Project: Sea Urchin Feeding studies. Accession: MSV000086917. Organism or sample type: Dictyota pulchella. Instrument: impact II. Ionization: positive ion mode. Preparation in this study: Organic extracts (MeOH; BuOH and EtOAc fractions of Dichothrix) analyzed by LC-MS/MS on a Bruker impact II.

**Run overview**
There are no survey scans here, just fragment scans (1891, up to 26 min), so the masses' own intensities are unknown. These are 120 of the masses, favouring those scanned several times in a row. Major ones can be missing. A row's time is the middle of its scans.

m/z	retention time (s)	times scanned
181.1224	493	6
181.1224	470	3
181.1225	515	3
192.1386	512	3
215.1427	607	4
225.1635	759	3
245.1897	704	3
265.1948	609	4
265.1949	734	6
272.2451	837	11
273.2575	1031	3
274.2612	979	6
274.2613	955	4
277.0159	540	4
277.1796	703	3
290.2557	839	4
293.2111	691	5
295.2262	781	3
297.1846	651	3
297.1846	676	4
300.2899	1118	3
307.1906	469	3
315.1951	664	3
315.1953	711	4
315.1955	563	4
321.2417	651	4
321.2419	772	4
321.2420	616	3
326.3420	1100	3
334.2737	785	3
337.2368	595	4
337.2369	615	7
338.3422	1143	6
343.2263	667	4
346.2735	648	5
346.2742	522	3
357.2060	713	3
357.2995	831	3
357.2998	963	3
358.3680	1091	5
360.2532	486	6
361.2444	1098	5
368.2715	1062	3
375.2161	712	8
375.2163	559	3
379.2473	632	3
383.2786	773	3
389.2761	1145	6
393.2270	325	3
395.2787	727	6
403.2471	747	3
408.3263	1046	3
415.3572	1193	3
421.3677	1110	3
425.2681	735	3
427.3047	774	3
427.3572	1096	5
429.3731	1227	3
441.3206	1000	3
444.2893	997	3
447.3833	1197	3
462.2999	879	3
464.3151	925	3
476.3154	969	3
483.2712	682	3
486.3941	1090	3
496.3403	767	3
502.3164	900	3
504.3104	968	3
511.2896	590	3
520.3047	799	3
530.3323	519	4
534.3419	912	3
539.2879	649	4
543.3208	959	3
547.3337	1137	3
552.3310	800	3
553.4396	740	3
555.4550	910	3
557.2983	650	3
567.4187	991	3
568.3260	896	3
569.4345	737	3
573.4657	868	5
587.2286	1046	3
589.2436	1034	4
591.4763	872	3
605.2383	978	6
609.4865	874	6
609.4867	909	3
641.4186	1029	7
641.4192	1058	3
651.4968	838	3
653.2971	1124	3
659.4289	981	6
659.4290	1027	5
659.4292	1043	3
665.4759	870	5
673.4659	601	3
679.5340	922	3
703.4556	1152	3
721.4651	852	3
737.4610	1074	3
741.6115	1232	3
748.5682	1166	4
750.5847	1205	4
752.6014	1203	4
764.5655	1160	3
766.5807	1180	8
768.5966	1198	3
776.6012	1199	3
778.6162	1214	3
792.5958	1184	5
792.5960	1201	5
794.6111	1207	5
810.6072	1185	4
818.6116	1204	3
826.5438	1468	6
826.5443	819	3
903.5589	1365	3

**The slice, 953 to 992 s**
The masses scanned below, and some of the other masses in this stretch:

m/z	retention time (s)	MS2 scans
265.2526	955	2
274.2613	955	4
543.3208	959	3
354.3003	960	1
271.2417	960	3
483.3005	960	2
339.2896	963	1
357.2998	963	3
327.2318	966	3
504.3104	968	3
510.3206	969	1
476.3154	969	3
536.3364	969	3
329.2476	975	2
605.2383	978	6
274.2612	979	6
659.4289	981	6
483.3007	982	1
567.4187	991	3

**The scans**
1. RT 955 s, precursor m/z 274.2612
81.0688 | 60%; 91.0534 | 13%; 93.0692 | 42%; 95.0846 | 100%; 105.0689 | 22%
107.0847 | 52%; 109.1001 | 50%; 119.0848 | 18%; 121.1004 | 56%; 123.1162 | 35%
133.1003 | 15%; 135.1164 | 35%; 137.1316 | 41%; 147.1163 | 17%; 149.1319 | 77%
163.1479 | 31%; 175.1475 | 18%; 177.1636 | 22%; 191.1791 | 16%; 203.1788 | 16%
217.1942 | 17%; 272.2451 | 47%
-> No confident match or formula.

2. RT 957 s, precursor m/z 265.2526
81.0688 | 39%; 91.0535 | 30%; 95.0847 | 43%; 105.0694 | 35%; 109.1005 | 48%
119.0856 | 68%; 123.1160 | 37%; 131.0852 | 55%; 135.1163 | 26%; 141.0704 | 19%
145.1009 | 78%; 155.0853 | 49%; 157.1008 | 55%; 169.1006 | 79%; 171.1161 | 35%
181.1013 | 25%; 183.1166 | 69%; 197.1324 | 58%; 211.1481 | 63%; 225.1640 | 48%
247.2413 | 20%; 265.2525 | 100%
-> Tentative composition C18H33O+.

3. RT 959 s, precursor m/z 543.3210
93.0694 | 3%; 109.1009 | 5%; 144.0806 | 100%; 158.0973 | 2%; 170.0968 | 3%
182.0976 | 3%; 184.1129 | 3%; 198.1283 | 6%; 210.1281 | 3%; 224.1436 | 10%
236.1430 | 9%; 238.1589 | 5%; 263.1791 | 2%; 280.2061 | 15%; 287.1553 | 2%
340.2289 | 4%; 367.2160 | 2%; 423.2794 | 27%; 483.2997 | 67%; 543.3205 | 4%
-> Precursor loses C2H4O2 to 483.2997. Small ions: 144.0806 C10H10N+.

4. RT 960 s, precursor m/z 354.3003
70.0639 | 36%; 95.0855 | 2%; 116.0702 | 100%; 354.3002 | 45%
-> [M+H]+ of C21H39NO3; probably N-Palmitoyl proline, CCCCCCCCCCCCCCCC(=O)N1CCCC1C(=O)O or a near isomer.
Assigned peaks: 354.3002 C21H40NO3+ precursor; 116.0702 C5H10NO2+

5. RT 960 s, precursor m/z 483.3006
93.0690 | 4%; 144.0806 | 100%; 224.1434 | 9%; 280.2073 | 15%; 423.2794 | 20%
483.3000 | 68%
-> Tentative composition C32H39N2O2+.
Assigned peaks: 483.3000 C32H39N2O2+ precursor; 423.2794 C30H35N2+; 224.1434 C16H18N+; 144.0806 C10H10N+; 93.0690 C7H9+

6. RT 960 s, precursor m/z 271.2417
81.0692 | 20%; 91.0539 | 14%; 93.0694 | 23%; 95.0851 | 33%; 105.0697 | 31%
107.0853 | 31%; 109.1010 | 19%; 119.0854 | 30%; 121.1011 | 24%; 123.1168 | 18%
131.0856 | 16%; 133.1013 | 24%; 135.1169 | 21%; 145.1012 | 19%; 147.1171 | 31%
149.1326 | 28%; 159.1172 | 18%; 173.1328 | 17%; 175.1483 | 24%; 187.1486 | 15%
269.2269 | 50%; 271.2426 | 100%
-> Composition C20H31+; not identified further.
Assigned peaks: 271.2426 C20H31+ precursor; 175.1483 C13H19+; 149.1326 C11H17+; 123.1168 C9H15+; 119.0854 C9H11+; 109.1010 C8H13+; 107.0853 C8H11+; 105.0697 C8H9+; 95.0851 C7H11+; 93.0694 C7H9+; 91.0539 C7H7+; 81.0692 C6H9+

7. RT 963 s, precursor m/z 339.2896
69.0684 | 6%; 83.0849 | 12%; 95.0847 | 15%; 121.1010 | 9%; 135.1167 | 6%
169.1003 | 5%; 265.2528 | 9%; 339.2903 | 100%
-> Likely formula C21H38O3 ([M+H]+, ion C21H39O3+).
Assigned peaks: 339.2903 C21H39O3+ precursor; 265.2528 C18H33O+; 95.0847 C7H11+; 83.0849 C6H11+
Possible structures for C21H38O3 [M+H]+ (probability): Glycidyl oleate, CCCCCCCCC=CCCCCCCCC(=O)OCC1CO1 (0.28); not listed (0.72)

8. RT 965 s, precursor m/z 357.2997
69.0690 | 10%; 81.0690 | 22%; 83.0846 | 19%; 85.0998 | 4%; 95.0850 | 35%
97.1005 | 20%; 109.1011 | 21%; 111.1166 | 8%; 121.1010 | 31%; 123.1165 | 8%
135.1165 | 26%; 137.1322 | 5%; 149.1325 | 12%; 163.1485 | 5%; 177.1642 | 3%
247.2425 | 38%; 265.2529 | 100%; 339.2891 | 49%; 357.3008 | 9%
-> MG 18:1, C21H40O4, [M+H]+ (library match).
Assigned peaks: 357.3008 C21H41O4+ precursor; 339.2891 C21H39O3+; 265.2529 C18H33O+; 177.1642 C13H21+; 163.1485 C12H19+; 149.1325 C11H17+; 137.1322 C10H17+; 123.1165 C9H15+; 111.1166 C8H15+; 109.1011 C8H13+; 97.1005 C7H13+; 95.0850 C7H11+; 83.0846 C6H11+; 81.0690 C6H9+

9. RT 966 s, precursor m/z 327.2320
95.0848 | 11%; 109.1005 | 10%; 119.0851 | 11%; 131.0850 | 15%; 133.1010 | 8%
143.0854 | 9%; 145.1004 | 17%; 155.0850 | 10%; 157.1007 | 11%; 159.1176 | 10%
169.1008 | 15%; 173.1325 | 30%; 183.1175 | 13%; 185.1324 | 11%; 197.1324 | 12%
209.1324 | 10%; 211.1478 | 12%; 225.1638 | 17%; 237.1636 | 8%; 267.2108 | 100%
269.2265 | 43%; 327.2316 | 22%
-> Composition C22H31O2+; not identified further.
Assigned peaks: 327.2316 C22H31O2+ precursor; 269.2265 C20H29+; 267.2108 C20H27+; 237.1636 C18H21+; 225.1638 C17H21+; 209.1324 C16H17+; 155.0850 C12H11+; 143.0854 C11H11+; 119.0851 C9H11+; 109.1005 C8H13+; 95.0848 C7H11+

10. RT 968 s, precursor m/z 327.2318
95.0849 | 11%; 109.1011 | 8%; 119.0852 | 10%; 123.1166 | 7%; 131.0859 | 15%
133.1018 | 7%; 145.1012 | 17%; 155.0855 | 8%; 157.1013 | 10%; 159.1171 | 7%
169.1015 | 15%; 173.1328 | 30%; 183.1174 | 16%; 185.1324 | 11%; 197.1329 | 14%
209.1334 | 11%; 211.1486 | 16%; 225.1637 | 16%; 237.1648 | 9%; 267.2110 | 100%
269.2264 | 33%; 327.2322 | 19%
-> Composition C22H31O2+; not identified further.
Assigned peaks: 327.2322 C22H31O2+ precursor; 269.2264 C20H29+; 267.2110 C20H27+; 225.1637 C17H21+; 155.0855 C12H11+; 123.1166 C9H15+; 119.0852 C9H11+; 109.1011 C8H13+; 95.0849 C7H11+

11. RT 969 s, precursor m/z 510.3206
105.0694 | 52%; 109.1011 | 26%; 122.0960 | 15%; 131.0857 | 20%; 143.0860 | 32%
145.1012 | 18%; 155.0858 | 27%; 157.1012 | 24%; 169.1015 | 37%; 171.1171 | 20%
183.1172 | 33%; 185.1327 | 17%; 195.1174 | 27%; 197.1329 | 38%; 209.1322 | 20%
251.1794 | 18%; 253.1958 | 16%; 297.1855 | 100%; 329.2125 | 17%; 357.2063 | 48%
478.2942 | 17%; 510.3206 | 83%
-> Precursor loses CH4O to 478.2942. Small ions: 155.0858 C12H11+, 122.0960 C8H12N+, 109.1011 C8H13+, 105.0694 C8H9+.

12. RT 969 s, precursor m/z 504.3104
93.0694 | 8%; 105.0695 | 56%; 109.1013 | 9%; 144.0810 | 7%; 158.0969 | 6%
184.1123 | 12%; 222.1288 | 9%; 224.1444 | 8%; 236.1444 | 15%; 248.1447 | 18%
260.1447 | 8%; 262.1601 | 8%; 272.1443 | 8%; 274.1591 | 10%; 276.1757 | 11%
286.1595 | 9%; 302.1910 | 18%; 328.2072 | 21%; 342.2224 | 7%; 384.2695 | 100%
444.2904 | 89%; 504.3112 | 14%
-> Small ions: 144.0810 C10H10N+, 109.1013 C8H13+, 105.0695 C8H9+, 93.0694 C7H9+.

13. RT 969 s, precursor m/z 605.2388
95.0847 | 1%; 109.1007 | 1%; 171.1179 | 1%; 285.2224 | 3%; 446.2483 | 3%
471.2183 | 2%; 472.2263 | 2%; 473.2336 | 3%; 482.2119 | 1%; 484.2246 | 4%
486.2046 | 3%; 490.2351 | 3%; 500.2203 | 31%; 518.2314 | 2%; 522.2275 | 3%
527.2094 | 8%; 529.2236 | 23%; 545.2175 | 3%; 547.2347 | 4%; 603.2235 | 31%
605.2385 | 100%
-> Likely formula C35H32N4O6 ([M+H]+, ion C35H33N4O6+).

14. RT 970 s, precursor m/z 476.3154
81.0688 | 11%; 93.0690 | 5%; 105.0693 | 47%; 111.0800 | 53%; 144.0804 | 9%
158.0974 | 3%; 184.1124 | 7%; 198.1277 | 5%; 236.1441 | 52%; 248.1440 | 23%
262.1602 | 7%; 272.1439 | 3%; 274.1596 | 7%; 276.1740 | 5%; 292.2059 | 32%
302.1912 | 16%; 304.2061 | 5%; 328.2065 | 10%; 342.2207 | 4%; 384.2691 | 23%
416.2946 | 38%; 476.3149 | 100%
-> Precursor loses C2H4O2 to 416.2946. Small ions: 144.0804 C10H10N+, 111.0800 C7H11O+, 105.0693 C8H9+, 93.0690 C7H9+.

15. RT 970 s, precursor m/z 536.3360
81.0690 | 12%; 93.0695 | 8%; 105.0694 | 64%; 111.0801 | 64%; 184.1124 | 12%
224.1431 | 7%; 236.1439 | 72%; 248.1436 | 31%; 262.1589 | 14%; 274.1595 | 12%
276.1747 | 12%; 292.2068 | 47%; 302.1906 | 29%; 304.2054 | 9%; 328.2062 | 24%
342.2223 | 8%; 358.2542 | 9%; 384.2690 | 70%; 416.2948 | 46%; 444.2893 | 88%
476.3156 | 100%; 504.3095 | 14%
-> Likely formula C33H45NO5 ([M+H]+, ion C33H46NO5+).
Assigned peaks: 504.3095 C32H42NO4+; 476.3156 C31H42NO3+; 444.2893 C30H38NO2+; 416.2948 C29H38NO+; 384.2690 C28H34N+; 328.2062 C24H26N+; 304.2054 C22H26N+; 302.1906 C22H24N+; 276.1747 C20H22N+; 262.1589 C19H20N+; 248.1436 C18H18N+; 224.1431 C16H18N+; 184.1124 C13H14N+; 111.0801 C7H11O+; 105.0694 C8H9+; 93.0695 C7H9+; 81.0690 C6H9+

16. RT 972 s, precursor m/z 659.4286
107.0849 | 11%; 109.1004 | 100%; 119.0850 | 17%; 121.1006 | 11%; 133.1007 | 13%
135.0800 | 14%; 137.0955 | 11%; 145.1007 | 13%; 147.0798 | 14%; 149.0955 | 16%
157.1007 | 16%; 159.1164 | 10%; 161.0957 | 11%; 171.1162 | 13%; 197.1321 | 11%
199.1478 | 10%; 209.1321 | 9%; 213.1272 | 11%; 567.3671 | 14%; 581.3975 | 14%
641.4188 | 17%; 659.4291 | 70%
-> Neutral formula C42H58O6 ([M+H]+); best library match Fucoxanthin, SMILES CC(=O)OC1CC(C)(C)C(=C=CC(C)=CC=CC(C)=CC=CC=C(C)C=CC=C(C)C(=O)CC23OC2(C)CC(O)CC3(C)C)C(C)(O)C1.
Assigned peaks: 659.4291 C42H59O6+ precursor; 213.1272 C15H17O+; 209.1321 C16H17+; 199.1478 C15H19+; 161.0957 C11H13O+; 149.0955 C10H13O+; 147.0798 C10H11O+; 137.0955 C9H13O+; 135.0800 C9H11O+; 119.0850 C9H11+; 109.1004 C8H13+; 107.0849 C8H11+

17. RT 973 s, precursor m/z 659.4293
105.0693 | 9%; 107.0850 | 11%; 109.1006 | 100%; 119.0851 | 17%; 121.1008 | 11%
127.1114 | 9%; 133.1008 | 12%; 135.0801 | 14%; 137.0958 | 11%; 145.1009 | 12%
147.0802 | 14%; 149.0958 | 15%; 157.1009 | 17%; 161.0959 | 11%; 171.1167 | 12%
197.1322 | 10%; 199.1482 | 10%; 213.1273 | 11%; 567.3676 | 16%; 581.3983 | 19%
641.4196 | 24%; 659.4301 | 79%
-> Fucoxanthin, C42H58O6, [M+H]+, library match (level 2). SMILES CC(=O)OC1CC(C)(C)C(=C=CC(C)=CC=CC(C)=CC=CC=C(C)C=CC=C(C)C(=O)CC23OC2(C)CC(O)CC3(C)C)C(C)(O)C1.
Assigned peaks: 659.4301 C42H59O6+ precursor; 213.1273 C15H17O+; 199.1482 C15H19+; 161.0959 C11H13O+; 149.0958 C10H13O+; 147.0802 C10H11O+; 137.0958 C9H13O+; 135.0801 C9H11O+; 127.1114 C8H15O+; 119.0851 C9H11+; 109.1006 C8H13+; 107.0850 C8H11+; 105.0693 C8H9+

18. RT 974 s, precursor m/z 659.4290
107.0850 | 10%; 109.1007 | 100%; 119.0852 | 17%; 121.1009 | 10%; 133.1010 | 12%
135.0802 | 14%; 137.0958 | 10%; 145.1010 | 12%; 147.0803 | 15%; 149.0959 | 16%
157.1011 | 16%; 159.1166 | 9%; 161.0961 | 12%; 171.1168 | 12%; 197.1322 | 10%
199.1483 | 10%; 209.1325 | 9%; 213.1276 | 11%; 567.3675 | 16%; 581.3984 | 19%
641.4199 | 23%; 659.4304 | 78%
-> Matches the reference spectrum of Fucoxanthin. Formula C42H58O6, ion [M+H]+, structure CC(=O)OC1CC(C)(C)C(=C=CC(C)=CC=CC(C)=CC=CC=C(C)C=CC=C(C)C(=O)CC23OC2(C)CC(O)CC3(C)C)C(C)(O)C1.
Assigned peaks: 659.4304 C42H59O6+ precursor; 213.1276 C15H17O+; 209.1325 C16H17+; 199.1483 C15H19+; 161.0961 C11H13O+; 149.0959 C10H13O+; 147.0803 C10H11O+; 137.0958 C9H13O+; 135.0802 C9H11O+; 119.0852 C9H11+; 109.1007 C8H13+; 107.0850 C8H11+

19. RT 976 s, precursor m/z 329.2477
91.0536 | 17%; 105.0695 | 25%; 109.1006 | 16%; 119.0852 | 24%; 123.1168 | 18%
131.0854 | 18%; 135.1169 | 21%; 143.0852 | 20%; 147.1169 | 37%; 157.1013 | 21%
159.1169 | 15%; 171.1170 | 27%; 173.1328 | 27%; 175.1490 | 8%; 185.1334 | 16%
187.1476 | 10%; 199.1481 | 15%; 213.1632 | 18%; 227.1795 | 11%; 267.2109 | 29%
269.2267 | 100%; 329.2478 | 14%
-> Composition C22H33O2+; not identified further.
Assigned peaks: 329.2478 C22H33O2+ precursor; 269.2267 C20H29+; 267.2109 C20H27+; 227.1795 C17H23+; 213.1632 C16H21+; 199.1481 C15H19+; 187.1476 C14H19+; 143.0852 C11H11+; 123.1168 C9H15+; 119.0852 C9H11+; 109.1006 C8H13+; 105.0695 C8H9+; 91.0536 C7H7+

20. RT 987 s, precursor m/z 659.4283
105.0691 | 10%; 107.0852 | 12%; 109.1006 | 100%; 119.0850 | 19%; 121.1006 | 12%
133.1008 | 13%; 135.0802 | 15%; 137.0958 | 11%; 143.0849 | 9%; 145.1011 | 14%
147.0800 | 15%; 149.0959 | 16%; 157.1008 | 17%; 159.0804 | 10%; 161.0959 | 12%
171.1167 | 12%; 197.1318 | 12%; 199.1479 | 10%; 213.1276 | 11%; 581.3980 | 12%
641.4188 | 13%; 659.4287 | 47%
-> Neutral formula C42H58O6 ([M+H]+); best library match Fucoxanthin, SMILES CC(=O)OC1CC(C)(C)C(=C=CC(C)=CC=CC(C)=CC=CC=C(C)C=CC=C(C)C(=O)CC23OC2(C)CC(O)CC3(C)C)C(C)(O)C1. No standard was run, so an isomer is possible.
Assigned peaks: 659.4287 C42H59O6+ precursor; 213.1276 C15H17O+; 199.1479 C15H19+; 161.0959 C11H13O+; 159.0804 C11H11O+; 149.0959 C10H13O+; 147.0800 C10H11O+; 143.0849 C11H11+; 137.0958 C9H13O+; 135.0802 C9H11O+; 119.0850 C9H11+; 109.1006 C8H13+; 107.0852 C8H11+; 105.0691 C8H9+

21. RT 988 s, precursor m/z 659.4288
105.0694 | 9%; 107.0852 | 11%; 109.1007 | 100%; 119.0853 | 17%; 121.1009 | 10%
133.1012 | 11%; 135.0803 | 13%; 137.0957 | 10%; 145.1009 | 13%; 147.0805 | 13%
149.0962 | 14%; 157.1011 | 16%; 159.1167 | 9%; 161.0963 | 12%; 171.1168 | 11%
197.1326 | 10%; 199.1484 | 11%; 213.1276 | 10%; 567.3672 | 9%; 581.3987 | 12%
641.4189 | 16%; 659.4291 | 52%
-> [M+H]+, C42H58O6, CC(=O)OC1CC(C)(C)C(=C=CC(C)=CC=CC(C)=CC=CC=C(C)C=CC=C(C)C(=O)CC23OC2(C)CC(O)CC3(C)C)C(C)(O)C1, Fucoxanthin [level 2].
Assigned peaks: 659.4291 C42H59O6+ precursor; 213.1276 C15H17O+; 199.1484 C15H19+; 161.0963 C11H13O+; 149.0962 C10H13O+; 147.0805 C10H11O+; 137.0957 C9H13O+; 135.0803 C9H11O+; 119.0853 C9H11+; 109.1007 C8H13+; 107.0852 C8H11+; 105.0694 C8H9+

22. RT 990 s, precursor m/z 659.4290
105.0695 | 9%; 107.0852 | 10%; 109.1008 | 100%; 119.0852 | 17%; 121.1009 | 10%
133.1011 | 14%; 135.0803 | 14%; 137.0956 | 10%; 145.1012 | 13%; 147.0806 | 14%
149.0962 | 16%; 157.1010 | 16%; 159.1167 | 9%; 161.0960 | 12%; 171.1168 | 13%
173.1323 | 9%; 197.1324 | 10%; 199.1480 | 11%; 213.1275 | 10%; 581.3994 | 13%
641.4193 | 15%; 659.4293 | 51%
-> Fucoxanthin, C42H58O6, [M+H]+, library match (level 2). SMILES OC1(C)CC(OC(C)=O)CC(C)(C)C1=C=CC(C)=CC=CC(C)=CC=CC=C(C)C=CC=C(C)C(=O)CC12OC1(C)CC(O)CC2(C)C No standard was run, so an isomer is possible.
Assigned peaks: 659.4293 C42H59O6+ precursor; 213.1275 C15H17O+; 199.1480 C15H19+; 161.0960 C11H13O+; 149.0962 C10H13O+; 147.0806 C10H11O+; 137.0956 C9H13O+; 135.0803 C9H11O+; 119.0852 C9H11+; 109.1008 C8H13+; 107.0852 C8H11+; 105.0695 C8H9+

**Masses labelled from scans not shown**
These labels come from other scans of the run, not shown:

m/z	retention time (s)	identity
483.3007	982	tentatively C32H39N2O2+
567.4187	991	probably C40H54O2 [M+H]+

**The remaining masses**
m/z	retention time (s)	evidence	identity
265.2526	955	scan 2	tentatively C18H33O+
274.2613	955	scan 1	unassigned
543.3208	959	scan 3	unassigned
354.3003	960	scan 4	likely N-Palmitoyl proline or an isomer, C21H39NO3 [M+H]+
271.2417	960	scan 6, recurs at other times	C20H31+ (perhaps background, or a peak's tail)
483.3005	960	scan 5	tentatively C32H39N2O2+
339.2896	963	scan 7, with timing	probably [M+H-H2O]+ of the molecule that gives 357.2998 (putatively MG 18:1)
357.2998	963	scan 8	putatively MG 18:1, C21H40O4 [M+H]+
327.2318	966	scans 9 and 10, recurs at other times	C22H31O2+ (perhaps background, or a peak's tail)
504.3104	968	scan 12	unassigned
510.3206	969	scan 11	unassigned
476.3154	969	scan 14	unassigned
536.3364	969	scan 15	probably C33H45NO5 [M+H]+
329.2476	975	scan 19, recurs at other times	C22H33O2+ (perhaps background, or a peak's tail)
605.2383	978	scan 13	probably C35H32N4O6 [M+H]+
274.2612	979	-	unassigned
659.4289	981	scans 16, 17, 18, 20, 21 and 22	putatively Fucoxanthin, C42H58O6 [M+H]+

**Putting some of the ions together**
- At 963 s, 2 masses probably come from one molecule, putatively MG 18:1 (C21H40O4): 357.2998 [M+H]+ and 339.2896 [M+H-H2O]+.